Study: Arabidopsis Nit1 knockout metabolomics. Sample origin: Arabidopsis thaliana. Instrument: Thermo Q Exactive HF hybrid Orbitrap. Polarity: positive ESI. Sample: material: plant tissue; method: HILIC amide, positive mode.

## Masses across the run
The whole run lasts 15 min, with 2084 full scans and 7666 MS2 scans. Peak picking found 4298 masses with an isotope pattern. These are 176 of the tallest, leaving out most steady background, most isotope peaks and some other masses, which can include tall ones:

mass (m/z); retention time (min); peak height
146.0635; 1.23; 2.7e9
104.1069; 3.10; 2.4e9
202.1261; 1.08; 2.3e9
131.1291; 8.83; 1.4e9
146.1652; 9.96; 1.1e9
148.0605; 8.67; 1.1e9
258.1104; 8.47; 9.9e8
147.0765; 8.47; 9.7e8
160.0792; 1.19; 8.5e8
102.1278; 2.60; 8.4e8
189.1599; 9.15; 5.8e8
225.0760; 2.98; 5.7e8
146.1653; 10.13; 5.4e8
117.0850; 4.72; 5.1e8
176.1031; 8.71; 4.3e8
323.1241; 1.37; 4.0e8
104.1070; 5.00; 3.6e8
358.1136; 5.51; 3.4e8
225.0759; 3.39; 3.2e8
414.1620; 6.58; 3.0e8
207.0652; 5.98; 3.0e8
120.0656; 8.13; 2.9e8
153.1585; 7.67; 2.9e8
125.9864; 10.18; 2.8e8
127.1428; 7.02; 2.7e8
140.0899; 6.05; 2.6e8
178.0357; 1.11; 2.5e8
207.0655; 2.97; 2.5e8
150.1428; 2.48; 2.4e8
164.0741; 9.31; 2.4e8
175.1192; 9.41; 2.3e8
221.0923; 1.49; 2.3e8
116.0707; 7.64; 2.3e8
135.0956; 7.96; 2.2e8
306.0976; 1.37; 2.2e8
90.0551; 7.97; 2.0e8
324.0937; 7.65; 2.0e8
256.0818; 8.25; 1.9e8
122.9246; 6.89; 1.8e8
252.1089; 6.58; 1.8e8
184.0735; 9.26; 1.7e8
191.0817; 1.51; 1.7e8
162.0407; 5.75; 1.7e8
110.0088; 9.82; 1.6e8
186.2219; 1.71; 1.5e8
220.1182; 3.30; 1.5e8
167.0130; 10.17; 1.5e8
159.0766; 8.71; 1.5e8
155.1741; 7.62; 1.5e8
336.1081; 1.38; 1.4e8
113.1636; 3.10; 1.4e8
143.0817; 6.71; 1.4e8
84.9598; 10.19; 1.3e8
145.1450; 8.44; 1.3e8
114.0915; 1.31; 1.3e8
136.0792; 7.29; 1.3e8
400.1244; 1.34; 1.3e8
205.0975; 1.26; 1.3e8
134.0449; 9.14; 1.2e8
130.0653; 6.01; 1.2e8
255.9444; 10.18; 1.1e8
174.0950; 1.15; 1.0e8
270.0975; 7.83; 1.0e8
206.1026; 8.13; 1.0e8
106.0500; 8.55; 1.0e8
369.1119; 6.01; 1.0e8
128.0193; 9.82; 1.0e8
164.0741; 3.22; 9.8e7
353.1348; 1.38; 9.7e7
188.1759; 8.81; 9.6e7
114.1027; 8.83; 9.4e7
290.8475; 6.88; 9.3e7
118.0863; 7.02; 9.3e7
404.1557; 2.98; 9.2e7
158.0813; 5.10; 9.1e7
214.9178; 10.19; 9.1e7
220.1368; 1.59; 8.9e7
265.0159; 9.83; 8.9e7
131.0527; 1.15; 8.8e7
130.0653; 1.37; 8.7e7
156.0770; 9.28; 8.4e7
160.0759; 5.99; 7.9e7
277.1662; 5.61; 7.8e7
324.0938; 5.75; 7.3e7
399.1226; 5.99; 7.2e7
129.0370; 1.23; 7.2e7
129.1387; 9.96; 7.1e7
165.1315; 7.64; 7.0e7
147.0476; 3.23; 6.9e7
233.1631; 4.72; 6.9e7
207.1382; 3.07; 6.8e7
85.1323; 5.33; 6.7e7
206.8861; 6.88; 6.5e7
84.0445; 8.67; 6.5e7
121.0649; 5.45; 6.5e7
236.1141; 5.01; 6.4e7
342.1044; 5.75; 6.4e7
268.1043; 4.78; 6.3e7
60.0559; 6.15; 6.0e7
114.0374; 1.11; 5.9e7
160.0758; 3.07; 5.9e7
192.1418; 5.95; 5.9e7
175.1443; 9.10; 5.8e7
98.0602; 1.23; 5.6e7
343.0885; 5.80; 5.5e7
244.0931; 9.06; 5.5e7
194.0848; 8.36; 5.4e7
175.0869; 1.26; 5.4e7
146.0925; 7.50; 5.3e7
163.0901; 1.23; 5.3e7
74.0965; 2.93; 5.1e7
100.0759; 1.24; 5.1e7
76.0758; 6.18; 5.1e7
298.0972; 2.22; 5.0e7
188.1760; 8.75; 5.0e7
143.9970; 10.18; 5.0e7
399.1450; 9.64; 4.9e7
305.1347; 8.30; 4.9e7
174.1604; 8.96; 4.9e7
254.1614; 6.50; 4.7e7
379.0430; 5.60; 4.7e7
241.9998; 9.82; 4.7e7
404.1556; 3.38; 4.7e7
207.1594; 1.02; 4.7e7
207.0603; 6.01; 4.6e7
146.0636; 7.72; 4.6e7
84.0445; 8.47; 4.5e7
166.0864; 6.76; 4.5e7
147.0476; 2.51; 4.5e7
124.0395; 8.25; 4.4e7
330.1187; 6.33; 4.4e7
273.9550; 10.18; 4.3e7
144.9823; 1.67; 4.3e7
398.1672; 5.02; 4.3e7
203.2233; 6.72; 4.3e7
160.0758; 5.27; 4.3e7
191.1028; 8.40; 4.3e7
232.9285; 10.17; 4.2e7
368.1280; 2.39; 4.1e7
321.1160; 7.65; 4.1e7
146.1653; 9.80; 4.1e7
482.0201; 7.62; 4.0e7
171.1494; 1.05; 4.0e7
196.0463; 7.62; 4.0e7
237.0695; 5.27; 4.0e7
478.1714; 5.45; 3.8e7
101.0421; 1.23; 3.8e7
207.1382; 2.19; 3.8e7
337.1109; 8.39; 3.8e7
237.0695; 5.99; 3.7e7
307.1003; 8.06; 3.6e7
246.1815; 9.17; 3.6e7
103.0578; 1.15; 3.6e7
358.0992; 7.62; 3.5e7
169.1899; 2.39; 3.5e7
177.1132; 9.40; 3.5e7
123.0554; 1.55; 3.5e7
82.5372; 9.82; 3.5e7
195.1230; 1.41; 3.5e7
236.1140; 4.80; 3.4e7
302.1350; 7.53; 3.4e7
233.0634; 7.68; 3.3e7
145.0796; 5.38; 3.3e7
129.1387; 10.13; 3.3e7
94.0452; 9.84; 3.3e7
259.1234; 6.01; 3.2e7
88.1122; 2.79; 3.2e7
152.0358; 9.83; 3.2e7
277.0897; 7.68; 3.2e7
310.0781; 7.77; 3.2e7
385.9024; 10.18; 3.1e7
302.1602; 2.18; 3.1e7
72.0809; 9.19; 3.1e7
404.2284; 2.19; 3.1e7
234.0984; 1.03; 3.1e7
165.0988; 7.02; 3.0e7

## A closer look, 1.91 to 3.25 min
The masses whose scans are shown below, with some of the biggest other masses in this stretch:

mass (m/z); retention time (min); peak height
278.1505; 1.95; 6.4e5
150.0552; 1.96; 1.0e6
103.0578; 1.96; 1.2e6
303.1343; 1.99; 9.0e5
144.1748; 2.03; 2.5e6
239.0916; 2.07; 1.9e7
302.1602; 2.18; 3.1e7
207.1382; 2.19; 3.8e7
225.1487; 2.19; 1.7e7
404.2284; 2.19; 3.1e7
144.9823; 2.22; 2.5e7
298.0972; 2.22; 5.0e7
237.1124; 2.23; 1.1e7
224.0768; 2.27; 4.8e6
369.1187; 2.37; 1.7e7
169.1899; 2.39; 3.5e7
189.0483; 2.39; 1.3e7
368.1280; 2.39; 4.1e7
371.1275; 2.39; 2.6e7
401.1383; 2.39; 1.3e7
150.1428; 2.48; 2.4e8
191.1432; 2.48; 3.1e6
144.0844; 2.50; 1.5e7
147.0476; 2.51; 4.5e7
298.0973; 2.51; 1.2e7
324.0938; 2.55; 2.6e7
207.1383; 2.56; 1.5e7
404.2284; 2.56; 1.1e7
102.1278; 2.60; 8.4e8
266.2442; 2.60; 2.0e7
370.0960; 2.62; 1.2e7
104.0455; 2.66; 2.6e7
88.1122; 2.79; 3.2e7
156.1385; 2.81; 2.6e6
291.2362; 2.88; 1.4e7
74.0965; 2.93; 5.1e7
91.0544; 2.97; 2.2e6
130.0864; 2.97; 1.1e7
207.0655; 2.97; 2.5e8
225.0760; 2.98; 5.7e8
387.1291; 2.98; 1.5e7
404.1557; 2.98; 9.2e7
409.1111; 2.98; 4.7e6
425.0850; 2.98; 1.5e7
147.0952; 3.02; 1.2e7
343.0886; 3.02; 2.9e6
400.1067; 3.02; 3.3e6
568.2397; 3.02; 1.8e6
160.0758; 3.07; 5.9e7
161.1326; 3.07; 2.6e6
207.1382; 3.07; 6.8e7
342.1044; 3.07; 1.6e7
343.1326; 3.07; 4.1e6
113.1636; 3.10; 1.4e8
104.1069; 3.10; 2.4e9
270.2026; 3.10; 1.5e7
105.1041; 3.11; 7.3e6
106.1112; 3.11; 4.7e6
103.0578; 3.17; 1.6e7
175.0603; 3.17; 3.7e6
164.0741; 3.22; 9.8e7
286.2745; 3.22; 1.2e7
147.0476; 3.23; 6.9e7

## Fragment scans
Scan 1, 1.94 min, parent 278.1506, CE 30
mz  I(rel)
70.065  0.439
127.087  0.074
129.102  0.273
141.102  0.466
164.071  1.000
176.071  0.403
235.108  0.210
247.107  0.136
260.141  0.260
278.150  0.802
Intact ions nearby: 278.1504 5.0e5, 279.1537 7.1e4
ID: Ion C14H20N3O3+, likely [M+H]+ of C14H19N3O3; structure open.
Peak assignments: 70.065: C4H8N+ | 127.087: C6H11N2O+ | 129.102: C6H13N2O+ | 141.102: C7H13N2O+ | 164.071: C9H10NO2+ | 176.071: C10H10NO2+ | 235.108: C12H15N2O3+ | 247.107: C13H15N2O3+ | 278.150: C14H20N3O3+ precursor

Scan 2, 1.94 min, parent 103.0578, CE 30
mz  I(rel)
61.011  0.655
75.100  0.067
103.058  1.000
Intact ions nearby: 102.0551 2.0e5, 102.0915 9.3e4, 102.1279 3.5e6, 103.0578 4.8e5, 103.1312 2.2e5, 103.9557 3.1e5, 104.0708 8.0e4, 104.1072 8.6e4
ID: The ion is C5H11S+.
Peak assignments: 61.011: C2H5S+ | 103.058: C5H11S+ precursor
Ranked candidates for C5H12OS [M+H-H2O]+: 4-methylsulanylbutan-2-ol, CSCCC(C)O 21% | 4-(Methylthio)butanol, CSCCCCO 7% | other 72%

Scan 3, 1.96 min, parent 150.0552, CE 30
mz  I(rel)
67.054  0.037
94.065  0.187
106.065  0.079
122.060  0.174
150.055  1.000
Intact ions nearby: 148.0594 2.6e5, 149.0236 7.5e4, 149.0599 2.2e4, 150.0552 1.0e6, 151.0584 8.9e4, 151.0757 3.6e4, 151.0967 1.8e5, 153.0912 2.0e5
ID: The ion is C8H8NO2+. Likely class: Pyridines and derivatives.
Peak assignments: 67.054: C5H7+ | 94.065: C6H8N+ | 106.065: C7H8N+ | 122.060: C7H8NO+ | 150.055: C8H8NO2+ precursor

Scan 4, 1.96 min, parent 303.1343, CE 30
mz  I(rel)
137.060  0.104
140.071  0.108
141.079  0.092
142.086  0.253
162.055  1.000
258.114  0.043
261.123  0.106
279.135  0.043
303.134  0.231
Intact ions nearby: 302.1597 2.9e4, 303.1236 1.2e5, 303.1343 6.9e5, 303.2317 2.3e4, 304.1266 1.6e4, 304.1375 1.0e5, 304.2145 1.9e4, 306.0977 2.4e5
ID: Ion C16H19N2O4+, likely [M+H]+ of C16H18N2O4; structure open.
Peak assignments: 137.060: C8H9O2+ | 140.071: C7H10NO2+ | 142.086: C7H12NO2+ | 162.055: C9H8NO2+ | 261.123: C14H17N2O3+ | 303.134: C16H19N2O4+ precursor

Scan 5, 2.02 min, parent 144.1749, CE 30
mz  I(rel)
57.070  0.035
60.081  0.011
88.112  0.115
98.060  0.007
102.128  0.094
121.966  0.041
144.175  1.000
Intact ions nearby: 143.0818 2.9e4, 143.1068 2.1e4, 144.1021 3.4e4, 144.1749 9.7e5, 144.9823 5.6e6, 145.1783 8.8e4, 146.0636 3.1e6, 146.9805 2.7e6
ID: Ion C9H22N+, likely [M+H]+ of C9H21N; structure open. Likely class: Organonitrogen compounds.
Peak assignments: 57.070: C4H9+ | 60.081: C3H10N+ | 88.112: C5H14N+ | 102.128: C6H16N+ | 144.175: C9H22N+ precursor
Ranked candidates for C9H21N [M+H]+: Tripropylamine, CCCN(CCC)CCC 9% | N-ethyl-N-propylbutan-1-amine, CCCCN(CC)CCC (in silico) 5% | other 86%

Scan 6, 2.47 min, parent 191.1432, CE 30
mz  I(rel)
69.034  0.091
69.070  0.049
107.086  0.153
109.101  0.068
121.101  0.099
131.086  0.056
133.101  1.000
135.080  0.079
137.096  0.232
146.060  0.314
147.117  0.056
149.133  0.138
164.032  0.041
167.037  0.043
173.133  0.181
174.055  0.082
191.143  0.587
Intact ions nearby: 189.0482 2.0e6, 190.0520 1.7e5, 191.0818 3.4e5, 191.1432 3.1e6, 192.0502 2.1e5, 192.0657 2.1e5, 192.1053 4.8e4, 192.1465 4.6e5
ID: The ion is C13H19O+.
Peak assignments: 69.034: C4H5O+ | 69.070: C5H9+ | 107.086: C8H11+ | 109.101: C8H13+ | 121.101: C9H13+ | 131.086: C10H11+ | 133.101: C10H13+ | 135.080: C9H11O+ | 137.096: C9H13O+ | 147.117: C11H15+ | 149.133: C11H17+ | 173.133: C13H17+ | 191.143: C13H19O+ precursor

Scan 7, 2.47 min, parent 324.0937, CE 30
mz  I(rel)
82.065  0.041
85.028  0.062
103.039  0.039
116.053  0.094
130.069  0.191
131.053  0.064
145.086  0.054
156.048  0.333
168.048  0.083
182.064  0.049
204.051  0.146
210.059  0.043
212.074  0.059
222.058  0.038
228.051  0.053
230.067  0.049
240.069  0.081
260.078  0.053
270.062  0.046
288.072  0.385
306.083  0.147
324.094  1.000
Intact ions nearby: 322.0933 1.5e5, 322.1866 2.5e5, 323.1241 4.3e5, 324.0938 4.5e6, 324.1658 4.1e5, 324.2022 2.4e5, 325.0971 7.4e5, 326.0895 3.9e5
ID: Ion C12H22NO5S2+, likely [M+H]+ of C12H21NO5S2; structure open.
Peak assignments: 82.065: C5H8N+ | 85.028: C4H5O2+ | 103.039: C4H7O3+ | 116.053: C5H10NS+ | 130.069: C6H12NS+ | 131.053: C6H11OS+ | 145.086: C7H13O3+ | 156.048: C7H10NOS+ | 168.048: C8H10NOS+ | 182.064: C9H12NOS+ | 204.051: C8H14NOS2+ | 210.059: C10H12NO2S+ | 212.074: C10H14NO2S+ | 222.058: C11H12NO2S+ | 228.051: C10H14NOS2+ | 230.067: C10H16NOS2+ | 240.069: C11H14NO3S+ | 260.078: C11H18NO2S2+ | 270.062: C12H16NO2S2+ | 288.072: C12H18NO3S2+ | 306.083: C12H20NO4S2+ | 324.094: C12H22NO5S2+ precursor

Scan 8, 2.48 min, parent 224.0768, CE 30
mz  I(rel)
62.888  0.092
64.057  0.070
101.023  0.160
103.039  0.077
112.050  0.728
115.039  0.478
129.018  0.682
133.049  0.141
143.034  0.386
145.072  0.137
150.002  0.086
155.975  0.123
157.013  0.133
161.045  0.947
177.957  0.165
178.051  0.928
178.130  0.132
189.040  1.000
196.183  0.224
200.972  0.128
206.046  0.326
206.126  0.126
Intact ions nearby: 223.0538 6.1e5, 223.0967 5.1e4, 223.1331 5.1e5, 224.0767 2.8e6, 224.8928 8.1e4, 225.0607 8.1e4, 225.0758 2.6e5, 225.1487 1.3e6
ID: Ion C7H14NO7+, likely [M+NH4]+ of C7H10O7; structure open.
Peak assignments: 101.023: C4H5O3+ | 103.039: C4H7O3+ | 115.039: C5H7O3+ | 129.018: C5H5O4+ | 133.049: C5H9O4+ | 143.034: C6H7O4+ | 157.013: C6H5O5+ | 161.045: C6H9O5+ | 189.040: C7H9O6+

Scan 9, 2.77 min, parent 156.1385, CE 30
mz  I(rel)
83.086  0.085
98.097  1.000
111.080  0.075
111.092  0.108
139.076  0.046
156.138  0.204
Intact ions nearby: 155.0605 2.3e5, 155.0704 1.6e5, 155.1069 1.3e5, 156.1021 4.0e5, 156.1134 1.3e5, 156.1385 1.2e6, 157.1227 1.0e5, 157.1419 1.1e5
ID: The ion is C9H18NO+.
Peak assignments: 83.086: C6H11+ | 98.097: C6H12N+ | 111.080: C7H11O+ | 156.138: C9H18NO+ precursor
Ranked candidates for C9H17NO [M+H]+: Triacetonamine, CC1(C)CC(=O)CC(C)(C)N1 16% | other 84%

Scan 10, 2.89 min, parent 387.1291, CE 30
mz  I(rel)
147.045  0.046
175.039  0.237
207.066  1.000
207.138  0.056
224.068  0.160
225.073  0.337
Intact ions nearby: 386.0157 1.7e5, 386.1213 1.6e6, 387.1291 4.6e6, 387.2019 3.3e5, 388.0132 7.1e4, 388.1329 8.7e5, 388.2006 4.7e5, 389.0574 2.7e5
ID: Tentatively Sinapoylhexoside, COc1cc(C=CC(=O)OC2OC(CO)C(O)C(O)C2O)cc(OC)c1O or a related isomer (C17H22O10, [M+H]+).
Peak assignments: 147.045: C9H7O2+ | 175.039: C10H7O3+ | 207.066: C11H11O4+ | 207.138: C13H19O2+ | 224.068: C11H12O5+•
Ranked candidates for C17H22O10 [M+H]+: Sinapoylhexoside, COc1cc(C=CC(=O)OC2OC(CO)C(O)C(O)C2O)cc(OC)c1O 25% | Sinapic acid O-glucoside, COc1cc(C=CC(=O)O)cc(OC)c1OC1OC(CO)C(O)C(O)C1O 5% | other 70%

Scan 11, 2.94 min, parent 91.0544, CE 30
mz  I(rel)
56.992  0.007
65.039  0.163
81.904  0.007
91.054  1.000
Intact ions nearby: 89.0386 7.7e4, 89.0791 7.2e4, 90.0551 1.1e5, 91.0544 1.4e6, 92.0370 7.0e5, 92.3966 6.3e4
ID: The ion is C7H7+.
Peak assignments: 65.039: C5H5+ | 91.054: C7H7+ precursor

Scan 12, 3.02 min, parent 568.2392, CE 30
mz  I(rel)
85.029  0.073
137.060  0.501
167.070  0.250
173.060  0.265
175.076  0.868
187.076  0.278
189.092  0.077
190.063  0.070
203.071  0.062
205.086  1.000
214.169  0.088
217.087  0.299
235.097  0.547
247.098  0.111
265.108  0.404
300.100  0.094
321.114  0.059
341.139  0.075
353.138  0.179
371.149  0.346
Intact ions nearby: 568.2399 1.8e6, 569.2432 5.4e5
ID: Tentatively Isoeucommin A, COc1cc(C2OCC3C(c4cc(OC)c(O)c(OC)c4)OCC23)ccc1OC1OC(CO)C(O)C(O)C1O or a related isomer (C27H34O12, [M+NH4]+). Likely class: Lignan glycosides.
Peak assignments: 85.029: C4H5O2+ | 137.060: C8H9O2+ | 167.070: C9H11O3+ | 173.060: C11H9O2+ | 175.076: C11H11O2+ | 187.076: C12H11O2+ | 189.092: C12H13O2+ | 203.071: C12H11O3+ | 205.086: C12H13O3+ | 217.087: C13H13O3+ | 235.097: C13H15O4+ | 247.098: C14H15O4+ | 265.108: C14H17O5+ | 341.139: C20H21O5+ | 371.149: C21H23O6+
Ranked candidates for C27H34O12 [M+NH4]+: Isoeucommin A, COc1cc(C2OCC3C(c4cc(OC)c(O)c(OC)c4)OCC23)ccc1OC1OC(CO)C(O)C(O)C1O 26% | Eucommin A, COc1cc(C2OCC3C(c4cc(OC)c(OC5OC(CO)C(O)C(O)C5O)c(OC)c4)OCC23)ccc1O 11% | other 63%

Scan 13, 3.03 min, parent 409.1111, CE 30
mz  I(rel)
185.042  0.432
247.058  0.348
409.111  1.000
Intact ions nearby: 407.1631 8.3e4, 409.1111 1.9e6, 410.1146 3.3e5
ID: Comes out with scan 10, and together they fit one molecule, C17H22O10, as [M+H]+ there and [M+Na]+ here. Going by this scan only: Tentatively Sinapic acid O-glucoside, COc1cc(C=CC(=O)O)cc(OC)c1OC1OC(CO)C(O)C(O)C1O or a related isomer (C17H22O10, [M+Na]+).
Peak assignments: 185.042: C6H10NaO5+ | 247.058: C11H12NaO5+ | 409.111: C17H22NaO10+ precursor

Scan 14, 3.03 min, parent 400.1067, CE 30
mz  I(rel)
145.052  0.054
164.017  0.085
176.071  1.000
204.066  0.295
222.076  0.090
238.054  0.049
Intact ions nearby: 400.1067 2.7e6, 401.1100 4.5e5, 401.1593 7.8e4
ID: Tentative composition C17H22NO8S+.
Peak assignments: 164.017: C8H6NOS+ | 176.071: C10H10NO2+ | 204.066: C11H10NO3+ | 222.076: C11H12NO4+ | 238.054: C11H12NO3S+

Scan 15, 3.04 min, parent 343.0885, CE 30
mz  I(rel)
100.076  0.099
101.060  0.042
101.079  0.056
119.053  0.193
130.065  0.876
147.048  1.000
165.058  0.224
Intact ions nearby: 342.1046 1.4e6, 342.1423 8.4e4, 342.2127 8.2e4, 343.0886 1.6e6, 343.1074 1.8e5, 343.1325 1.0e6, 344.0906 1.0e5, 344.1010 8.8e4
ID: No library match. Formula: undetermined. Fragments with one fitting formula: 130.065 C9H8N+, 100.076 C5H10NO+.

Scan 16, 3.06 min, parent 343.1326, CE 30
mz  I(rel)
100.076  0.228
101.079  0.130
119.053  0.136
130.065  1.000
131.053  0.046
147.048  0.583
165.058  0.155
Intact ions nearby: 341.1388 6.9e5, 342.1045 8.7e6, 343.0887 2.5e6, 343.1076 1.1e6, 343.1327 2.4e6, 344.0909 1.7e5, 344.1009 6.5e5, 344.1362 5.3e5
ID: Ion C15H23N2O5S+, likely [M+NH4]+ of C15H19NO5S; structure open. The spectrum may be mixed.
Peak assignments: 100.076: C5H10NO+ | 119.053: C5H11OS+ | 130.065: C9H8N+ | 131.053: C6H11OS+ | 147.048: C6H11O2S+ | 165.058: C6H13O3S+
Ranked candidates for C15H19NO5S [M+NH4]+: OCC1OC(SCc2c[nH]c3ccccc23)C(O)C(O)C1O (in silico) 19% | other 81%

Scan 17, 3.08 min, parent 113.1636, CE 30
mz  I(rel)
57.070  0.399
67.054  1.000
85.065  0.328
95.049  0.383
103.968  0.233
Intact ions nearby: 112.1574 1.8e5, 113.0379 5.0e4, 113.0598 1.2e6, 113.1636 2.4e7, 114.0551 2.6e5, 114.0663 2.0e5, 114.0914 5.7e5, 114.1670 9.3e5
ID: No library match. Formula: undetermined.

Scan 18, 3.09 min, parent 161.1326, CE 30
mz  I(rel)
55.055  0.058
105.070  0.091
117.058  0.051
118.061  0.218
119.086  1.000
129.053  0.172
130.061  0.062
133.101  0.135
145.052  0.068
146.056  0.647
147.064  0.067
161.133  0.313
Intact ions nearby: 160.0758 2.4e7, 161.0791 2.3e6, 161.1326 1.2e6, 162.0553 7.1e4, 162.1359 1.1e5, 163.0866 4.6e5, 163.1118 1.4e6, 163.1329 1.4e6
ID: Tentative composition C12H17+. The spectrum may be mixed.
Peak assignments: 55.055: C4H7+ | 105.070: C8H9+ | 119.086: C9H11+ | 133.101: C10H13+ | 161.133: C12H17+ precursor

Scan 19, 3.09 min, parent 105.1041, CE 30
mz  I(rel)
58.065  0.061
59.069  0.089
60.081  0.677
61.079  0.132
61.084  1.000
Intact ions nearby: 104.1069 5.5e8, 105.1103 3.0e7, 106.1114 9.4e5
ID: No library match. Formula: undetermined. Fragments with one fitting formula: 60.081 C3H10N+, 58.065 C3H8N+. The spectrum may be mixed.

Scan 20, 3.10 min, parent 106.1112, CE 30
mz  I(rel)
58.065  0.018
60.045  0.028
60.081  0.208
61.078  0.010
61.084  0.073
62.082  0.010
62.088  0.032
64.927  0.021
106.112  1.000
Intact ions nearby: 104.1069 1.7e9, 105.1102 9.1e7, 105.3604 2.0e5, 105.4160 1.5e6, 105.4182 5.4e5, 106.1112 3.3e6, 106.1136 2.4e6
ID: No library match. Formula: undetermined. Fragments with one fitting formula: 60.081 C3H10N+.

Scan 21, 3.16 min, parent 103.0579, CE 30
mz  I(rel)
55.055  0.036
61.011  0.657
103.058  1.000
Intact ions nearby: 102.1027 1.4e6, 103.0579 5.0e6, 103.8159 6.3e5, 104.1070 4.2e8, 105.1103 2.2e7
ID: Tentative composition C5H11S+.
Peak assignments: 55.055: C4H7+ | 61.011: C2H5S+ | 103.058: C5H11S+ precursor

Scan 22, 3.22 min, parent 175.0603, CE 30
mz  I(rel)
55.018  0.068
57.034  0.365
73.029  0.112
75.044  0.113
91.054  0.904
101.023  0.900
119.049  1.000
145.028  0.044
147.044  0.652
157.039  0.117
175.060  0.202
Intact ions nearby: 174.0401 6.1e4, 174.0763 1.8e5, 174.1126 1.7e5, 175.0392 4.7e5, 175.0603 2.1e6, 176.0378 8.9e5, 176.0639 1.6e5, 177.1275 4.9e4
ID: The ion is C7H11O5+.

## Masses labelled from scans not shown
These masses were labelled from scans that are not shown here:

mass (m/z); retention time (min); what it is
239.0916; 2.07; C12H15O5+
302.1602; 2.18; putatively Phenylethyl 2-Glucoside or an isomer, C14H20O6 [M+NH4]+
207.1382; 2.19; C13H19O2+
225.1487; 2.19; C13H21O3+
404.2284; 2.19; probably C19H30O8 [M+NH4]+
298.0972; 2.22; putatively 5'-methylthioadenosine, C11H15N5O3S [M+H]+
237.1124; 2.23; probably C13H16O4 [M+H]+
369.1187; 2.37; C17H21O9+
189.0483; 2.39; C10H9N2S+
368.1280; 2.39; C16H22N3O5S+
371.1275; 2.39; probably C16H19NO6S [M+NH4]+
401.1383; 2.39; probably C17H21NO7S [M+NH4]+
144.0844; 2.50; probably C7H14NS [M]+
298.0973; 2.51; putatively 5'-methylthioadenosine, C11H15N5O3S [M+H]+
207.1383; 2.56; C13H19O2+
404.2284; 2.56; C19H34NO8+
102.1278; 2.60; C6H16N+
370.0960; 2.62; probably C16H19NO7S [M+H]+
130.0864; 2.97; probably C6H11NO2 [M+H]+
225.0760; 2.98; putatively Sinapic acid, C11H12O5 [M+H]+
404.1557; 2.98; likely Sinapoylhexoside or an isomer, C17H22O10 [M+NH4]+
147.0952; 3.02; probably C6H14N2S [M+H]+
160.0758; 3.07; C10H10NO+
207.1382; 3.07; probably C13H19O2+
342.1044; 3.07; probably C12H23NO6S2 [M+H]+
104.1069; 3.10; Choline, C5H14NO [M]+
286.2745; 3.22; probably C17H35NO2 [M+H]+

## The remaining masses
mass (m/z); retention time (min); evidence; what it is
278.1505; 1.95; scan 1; probably C14H19N3O3 [M+H]+
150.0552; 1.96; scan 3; C8H8NO2+
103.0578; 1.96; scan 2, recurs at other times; C5H11S+ (perhaps background, or a peak's tail)
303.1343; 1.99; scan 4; probably C16H18N2O4 [M+H]+
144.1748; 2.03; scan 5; probably C9H21N [M+H]+
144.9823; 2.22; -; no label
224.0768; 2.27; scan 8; probably C7H10O7 [M+NH4]+
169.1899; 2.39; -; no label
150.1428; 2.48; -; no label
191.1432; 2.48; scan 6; C13H19O+
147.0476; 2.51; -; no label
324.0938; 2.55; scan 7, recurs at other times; probably C12H21NO5S2 [M+H]+ (perhaps background, or a peak's tail)
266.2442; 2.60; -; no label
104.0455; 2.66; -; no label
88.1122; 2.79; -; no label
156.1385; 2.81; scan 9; C9H18NO+
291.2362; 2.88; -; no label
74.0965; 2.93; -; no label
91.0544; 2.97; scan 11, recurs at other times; C7H7+ (perhaps background, or a peak's tail)
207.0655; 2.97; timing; probably [M+H-H2O]+ of the molecule that gives 225.0760 (putatively Sinapic acid)
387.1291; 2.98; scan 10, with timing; probably [M+H]+ of the molecule that gives 404.1557 (likely Sinapoylhexoside or an isomer)
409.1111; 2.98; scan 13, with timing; tentatively Sinapic acid O-glucoside or an isomer, C17H22O10 [M+Na]+, though it may just be [M+Na]+ of the molecule that gives 404.1557 (likely Sinapoylhexoside or an isomer)
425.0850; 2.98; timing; probably [M+K]+ of the molecule that gives 404.1557 (likely Sinapoylhexoside or an isomer)
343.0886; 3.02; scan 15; no label
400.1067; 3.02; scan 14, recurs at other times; tentatively C17H22NO8S+ (perhaps background, or a peak's tail)
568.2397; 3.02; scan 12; tentatively Isoeucommin A or an isomer, C27H34O12 [M+NH4]+
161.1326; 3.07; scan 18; tentatively C12H17+ (the spectrum may be mixed)
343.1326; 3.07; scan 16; probably C15H19NO5S [M+NH4]+ (the spectrum may be mixed)
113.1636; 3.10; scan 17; no label
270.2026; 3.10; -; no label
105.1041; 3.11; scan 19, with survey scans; probably an isotope peak of 104.1069
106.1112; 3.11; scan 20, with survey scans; probably an isotope peak of 104.1069
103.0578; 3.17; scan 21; tentatively C5H11S+
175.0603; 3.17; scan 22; probably C7H11O5+
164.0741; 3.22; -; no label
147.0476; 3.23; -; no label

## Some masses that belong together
- At 2.98 min, 2 masses probably come from one molecule, putatively Sinapic acid (C11H12O5): 225.0760 [M+H]+ and 207.0655 [M+H-H2O]+.
- At 2.98 min, 3 masses probably come from one molecule, likely Sinapoylhexoside or an isomer (C17H22O10): 404.1557 [M+NH4]+, 387.1291 [M+H]+ and 425.0850 [M+K]+.